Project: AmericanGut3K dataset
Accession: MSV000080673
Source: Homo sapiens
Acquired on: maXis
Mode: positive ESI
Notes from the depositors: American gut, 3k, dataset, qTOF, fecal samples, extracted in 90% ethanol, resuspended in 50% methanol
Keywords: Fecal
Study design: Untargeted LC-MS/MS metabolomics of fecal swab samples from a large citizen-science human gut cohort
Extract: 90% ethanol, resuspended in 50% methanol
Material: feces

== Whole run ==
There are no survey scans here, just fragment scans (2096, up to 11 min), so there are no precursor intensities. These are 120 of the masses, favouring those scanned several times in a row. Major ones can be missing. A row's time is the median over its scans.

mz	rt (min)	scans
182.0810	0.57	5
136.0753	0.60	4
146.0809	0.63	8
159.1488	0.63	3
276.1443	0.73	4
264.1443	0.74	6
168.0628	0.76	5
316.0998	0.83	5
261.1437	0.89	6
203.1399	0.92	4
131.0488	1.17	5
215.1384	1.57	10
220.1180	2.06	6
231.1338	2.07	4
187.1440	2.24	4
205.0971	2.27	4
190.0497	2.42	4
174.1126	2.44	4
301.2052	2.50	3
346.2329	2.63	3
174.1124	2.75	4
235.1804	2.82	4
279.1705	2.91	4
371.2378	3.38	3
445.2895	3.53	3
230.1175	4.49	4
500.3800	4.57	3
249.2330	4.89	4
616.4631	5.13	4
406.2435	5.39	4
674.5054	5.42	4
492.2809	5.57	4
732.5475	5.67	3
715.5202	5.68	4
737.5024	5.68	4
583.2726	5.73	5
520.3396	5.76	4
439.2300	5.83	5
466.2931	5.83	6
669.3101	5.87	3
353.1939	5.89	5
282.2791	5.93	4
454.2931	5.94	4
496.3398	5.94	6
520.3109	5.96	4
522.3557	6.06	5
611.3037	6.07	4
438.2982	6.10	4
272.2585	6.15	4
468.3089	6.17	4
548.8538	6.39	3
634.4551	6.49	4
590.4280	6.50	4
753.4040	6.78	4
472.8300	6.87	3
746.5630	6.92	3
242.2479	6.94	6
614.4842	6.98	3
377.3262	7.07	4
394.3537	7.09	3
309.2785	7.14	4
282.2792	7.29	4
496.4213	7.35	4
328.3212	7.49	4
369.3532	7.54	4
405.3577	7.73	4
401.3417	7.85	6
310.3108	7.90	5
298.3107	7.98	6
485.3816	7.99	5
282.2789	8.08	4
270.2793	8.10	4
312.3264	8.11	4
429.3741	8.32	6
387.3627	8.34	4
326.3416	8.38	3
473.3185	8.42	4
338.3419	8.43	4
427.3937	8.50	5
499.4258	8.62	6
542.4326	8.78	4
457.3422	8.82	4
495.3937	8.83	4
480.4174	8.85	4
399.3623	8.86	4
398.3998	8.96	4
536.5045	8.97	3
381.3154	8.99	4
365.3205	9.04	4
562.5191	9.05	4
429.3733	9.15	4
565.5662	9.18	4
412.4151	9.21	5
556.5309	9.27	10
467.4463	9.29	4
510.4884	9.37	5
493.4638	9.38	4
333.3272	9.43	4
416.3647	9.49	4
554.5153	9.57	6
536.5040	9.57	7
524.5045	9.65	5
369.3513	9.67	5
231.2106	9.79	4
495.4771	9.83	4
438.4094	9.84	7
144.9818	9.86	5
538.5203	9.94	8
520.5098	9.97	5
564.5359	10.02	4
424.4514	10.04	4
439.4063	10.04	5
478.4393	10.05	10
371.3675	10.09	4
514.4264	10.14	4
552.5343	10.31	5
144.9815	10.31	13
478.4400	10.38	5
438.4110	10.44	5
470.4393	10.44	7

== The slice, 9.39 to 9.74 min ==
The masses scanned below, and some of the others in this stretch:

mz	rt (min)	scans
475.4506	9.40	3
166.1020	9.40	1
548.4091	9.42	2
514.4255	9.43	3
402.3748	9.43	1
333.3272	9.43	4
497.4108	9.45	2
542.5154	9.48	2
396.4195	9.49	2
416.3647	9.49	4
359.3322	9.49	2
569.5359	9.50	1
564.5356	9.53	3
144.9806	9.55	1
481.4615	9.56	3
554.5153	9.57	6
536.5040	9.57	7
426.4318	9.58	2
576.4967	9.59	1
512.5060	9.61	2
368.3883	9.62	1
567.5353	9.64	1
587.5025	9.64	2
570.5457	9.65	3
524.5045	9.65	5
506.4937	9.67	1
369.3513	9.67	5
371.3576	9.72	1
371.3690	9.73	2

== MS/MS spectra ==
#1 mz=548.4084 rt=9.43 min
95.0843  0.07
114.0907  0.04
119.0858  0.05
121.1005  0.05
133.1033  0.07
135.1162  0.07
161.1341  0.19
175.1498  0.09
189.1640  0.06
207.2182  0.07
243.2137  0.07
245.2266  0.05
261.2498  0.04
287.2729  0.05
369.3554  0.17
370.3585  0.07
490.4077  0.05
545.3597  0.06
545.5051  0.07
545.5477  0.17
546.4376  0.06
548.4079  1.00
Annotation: Low-mass fragments fit 135.1162 C10H15+, 121.1005 C9H13+, 114.0907 C6H12NO+.

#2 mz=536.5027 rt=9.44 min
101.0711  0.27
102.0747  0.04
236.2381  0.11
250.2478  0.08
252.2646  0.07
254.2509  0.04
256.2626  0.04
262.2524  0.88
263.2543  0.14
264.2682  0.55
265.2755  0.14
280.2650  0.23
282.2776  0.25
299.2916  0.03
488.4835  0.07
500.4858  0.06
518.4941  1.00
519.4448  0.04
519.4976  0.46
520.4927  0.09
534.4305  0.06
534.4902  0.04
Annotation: Cer 34:2;O2, C34H65NO3, [M+H]+; ceramide by its class-specific fragments. Only the total of carbons and double bonds is known.
Assigned peaks: m/z 256.2626 C16H34NO+ | m/z 262.2524 C18H32N+ | m/z 264.2682 C18H34N+ | m/z 282.2776 C18H36NO+

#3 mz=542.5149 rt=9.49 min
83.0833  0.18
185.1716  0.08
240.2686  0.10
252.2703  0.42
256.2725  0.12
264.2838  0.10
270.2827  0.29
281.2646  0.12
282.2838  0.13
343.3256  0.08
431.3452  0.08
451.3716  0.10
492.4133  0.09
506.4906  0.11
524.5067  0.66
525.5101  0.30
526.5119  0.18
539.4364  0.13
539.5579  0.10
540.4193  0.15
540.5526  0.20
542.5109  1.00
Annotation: The ion is C33H68NO4+.

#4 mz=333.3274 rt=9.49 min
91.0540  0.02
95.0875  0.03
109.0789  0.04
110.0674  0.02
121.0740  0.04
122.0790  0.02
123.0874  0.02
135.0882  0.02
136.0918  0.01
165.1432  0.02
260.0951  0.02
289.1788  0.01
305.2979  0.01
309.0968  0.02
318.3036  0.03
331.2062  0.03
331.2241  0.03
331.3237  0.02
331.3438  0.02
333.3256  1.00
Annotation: Ion formula probably C22H41N2+. A better scan would help confirm this.

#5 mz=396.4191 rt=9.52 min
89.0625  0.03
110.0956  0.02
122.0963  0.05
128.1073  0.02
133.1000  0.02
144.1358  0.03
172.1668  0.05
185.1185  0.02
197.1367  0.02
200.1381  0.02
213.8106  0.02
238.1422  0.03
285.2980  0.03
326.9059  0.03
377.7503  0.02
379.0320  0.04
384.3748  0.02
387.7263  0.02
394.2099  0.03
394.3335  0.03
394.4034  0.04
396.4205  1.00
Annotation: Ion formula probably C26H54NO+. A better scan would help confirm this.

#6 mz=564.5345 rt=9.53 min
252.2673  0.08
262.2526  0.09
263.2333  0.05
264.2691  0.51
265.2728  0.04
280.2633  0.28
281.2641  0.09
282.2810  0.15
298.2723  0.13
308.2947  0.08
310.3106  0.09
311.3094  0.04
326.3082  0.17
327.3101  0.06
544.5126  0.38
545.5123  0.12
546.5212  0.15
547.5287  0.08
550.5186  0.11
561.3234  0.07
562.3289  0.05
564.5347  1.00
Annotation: The ion is C36H70NO3+.

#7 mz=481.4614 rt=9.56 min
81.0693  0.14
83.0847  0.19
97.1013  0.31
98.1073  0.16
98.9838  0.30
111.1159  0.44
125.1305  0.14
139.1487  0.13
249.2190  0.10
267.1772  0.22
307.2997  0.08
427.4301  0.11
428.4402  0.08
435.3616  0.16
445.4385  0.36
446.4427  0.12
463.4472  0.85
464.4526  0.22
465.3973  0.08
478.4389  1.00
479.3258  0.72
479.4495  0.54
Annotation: Precursor loses 2 H2O to 445.4385. Low-mass fragments fit 97.1013 C7H13+, 81.0693 C6H9+.

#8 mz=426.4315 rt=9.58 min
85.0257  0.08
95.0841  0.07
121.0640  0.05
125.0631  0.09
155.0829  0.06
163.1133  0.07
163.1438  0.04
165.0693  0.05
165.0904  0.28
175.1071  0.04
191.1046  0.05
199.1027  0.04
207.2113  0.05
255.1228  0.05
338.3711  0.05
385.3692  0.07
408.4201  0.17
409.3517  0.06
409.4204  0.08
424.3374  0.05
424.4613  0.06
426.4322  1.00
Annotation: Precursor loses H2O to 408.4201. Low-mass fragments fit 163.1438 C7H19N2O2+, 121.0640 C8H9O+.

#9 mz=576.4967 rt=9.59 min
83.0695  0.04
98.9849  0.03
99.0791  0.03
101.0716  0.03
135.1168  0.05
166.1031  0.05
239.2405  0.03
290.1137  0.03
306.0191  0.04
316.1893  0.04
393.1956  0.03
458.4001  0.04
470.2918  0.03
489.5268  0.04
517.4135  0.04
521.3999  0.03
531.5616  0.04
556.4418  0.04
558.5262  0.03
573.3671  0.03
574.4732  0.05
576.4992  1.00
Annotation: Ion formula probably C36H66NO4+. A better scan would help confirm this.

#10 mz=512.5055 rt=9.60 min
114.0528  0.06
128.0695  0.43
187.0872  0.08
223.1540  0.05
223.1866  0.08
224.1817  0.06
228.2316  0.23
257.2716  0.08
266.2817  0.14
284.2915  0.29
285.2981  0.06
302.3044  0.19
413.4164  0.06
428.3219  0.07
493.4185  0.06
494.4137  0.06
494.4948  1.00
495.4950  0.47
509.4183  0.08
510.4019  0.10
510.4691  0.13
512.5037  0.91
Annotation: The ion is C32H66NO3+. A better scan would help confirm this.

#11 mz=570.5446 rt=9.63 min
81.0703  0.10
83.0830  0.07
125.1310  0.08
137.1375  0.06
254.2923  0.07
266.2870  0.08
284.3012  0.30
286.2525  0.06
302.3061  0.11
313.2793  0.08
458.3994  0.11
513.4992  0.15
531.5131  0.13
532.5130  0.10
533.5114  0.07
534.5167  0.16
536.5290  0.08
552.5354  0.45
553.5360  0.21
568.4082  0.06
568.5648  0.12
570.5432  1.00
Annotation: Ion formula probably C35H72NO4+.

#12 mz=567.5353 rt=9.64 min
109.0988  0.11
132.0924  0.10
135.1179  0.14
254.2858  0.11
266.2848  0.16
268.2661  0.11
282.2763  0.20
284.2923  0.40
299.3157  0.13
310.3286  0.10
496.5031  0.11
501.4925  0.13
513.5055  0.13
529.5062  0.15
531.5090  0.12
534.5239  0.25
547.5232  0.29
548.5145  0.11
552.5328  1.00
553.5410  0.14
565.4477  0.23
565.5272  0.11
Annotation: The ion is C36H71O4+. A better scan would help confirm this. Much of the strong signal is not assigned to this ion.

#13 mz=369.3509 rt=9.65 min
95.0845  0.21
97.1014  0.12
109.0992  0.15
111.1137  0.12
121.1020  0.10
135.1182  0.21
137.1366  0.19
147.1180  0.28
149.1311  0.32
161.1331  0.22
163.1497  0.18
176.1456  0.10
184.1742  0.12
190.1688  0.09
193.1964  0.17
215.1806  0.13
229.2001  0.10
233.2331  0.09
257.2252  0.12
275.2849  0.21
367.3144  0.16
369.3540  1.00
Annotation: Unknown.

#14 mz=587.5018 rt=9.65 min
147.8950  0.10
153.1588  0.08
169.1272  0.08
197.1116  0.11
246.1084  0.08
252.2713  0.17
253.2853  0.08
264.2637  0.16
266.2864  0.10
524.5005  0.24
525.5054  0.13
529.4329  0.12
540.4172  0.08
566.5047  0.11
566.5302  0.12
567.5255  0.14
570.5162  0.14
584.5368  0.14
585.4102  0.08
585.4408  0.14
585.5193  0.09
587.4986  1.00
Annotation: Ion formula probably C36H68NaO4+. Another ion of the same compound would help confirm this. Much of the strong signal is not assigned to this ion.

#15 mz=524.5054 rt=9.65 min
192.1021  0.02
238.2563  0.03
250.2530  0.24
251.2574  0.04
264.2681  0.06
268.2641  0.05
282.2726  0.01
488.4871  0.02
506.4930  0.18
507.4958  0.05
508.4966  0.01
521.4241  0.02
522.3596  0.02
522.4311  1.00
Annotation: The ion is C33H66NO3+. Much of the strong signal is not assigned to this ion.

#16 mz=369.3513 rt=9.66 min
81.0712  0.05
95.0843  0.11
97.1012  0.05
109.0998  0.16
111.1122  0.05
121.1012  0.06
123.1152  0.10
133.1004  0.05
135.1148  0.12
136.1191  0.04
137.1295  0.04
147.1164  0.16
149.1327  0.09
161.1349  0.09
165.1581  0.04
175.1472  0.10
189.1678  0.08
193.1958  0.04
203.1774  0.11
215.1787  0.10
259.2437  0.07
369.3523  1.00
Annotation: The ion is C27H45+.

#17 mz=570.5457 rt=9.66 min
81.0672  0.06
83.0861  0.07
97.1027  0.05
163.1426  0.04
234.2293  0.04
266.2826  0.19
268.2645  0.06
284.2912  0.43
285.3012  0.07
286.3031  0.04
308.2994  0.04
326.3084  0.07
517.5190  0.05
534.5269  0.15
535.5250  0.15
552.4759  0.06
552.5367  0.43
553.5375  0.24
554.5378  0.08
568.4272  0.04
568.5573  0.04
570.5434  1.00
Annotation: The ion is C35H72NO4+. A better scan would help confirm this.

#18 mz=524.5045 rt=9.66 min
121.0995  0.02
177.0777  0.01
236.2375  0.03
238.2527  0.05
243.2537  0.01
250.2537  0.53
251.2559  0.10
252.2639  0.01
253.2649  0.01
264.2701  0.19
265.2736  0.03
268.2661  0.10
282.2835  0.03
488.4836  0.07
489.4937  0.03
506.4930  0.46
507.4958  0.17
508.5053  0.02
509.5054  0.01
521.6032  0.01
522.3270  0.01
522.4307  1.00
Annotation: The ion is C33H66NO3+. A better scan would help confirm this.

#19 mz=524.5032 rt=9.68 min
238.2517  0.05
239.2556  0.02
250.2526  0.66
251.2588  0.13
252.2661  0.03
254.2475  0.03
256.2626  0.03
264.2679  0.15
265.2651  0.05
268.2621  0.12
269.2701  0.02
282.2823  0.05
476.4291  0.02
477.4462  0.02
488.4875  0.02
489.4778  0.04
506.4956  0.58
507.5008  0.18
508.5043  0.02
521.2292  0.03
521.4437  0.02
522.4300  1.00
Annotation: The ion is C33H66NO3+.

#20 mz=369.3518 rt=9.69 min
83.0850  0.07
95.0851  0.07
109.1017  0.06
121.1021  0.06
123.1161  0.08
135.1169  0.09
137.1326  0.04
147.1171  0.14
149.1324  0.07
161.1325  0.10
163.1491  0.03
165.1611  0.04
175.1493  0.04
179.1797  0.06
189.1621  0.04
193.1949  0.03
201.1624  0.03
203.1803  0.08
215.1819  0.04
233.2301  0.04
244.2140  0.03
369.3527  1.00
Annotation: Tentatively Cholesterol, CC(C)CCCC(C)C1CCC2C3CC=C4CC(O)CCC4(C)C3CCC12C (C27H46O, [M+H-H2O]+). Class: Steroids and steroid derivatives.
Candidates for C27H46O [M+H-H2O]+, with the chance of each: 59% Cholesterol, CC(C)CCCC(C)C1CCC2C3CC=C4CC(O)CCC4(C)C3CCC12C | 41% something else
Assigned peaks: m/z 83.0850 C6H11+ | m/z 95.0851 C7H11+ | m/z 109.1017 C8H13+ | m/z 123.1161 C9H15+ | m/z 135.1169 C10H15+ | m/z 137.1326 C10H17+ | m/z 147.1171 C11H15+ | m/z 149.1324 C11H17+ | m/z 161.1325 C12H17+ | m/z 179.1797 C13H23+ | m/z 193.1949 C14H25+ | m/z 201.1624 C15H21+ | m/z 369.3527 C27H45+ (precursor)

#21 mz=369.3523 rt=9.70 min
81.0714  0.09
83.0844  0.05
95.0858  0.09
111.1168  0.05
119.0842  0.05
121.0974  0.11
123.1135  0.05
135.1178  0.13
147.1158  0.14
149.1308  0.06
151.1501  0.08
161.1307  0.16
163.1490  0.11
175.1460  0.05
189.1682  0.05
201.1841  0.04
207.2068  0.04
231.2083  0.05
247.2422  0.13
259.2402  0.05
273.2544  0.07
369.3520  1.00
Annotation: Ion formula probably C27H45+.

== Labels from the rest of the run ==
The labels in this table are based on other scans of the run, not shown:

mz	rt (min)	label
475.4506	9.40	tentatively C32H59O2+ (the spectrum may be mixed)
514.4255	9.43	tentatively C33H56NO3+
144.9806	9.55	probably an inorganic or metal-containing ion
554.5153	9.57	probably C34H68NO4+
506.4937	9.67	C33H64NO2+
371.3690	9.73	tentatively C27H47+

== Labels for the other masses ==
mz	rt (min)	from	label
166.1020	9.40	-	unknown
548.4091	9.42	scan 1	unknown
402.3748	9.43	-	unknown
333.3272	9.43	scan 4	tentatively C22H41N2+
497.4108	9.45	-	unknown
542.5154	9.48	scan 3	probably C33H68NO4+
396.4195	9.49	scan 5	tentatively C26H54NO+
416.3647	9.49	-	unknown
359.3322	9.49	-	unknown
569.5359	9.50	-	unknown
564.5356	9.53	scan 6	probably C36H70NO3+
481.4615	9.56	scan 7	unknown
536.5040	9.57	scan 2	Cer 34:2;O2, C34H65NO3 [M+H]+
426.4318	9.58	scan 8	unknown
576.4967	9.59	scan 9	tentatively C36H66NO4+
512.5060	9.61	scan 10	probably C32H66NO3+
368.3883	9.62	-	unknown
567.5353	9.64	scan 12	probably C36H71O4+ (the spectrum may be mixed)
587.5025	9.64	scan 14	tentatively C36H68NaO4+ (the spectrum may be mixed)
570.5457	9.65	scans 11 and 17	tentatively C35H72NO4+
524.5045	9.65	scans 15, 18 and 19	probably C33H66NO3+ (the spectrum may be mixed)
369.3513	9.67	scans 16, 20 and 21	tentatively Cholesterol, C27H46O [M+H-H2O]+
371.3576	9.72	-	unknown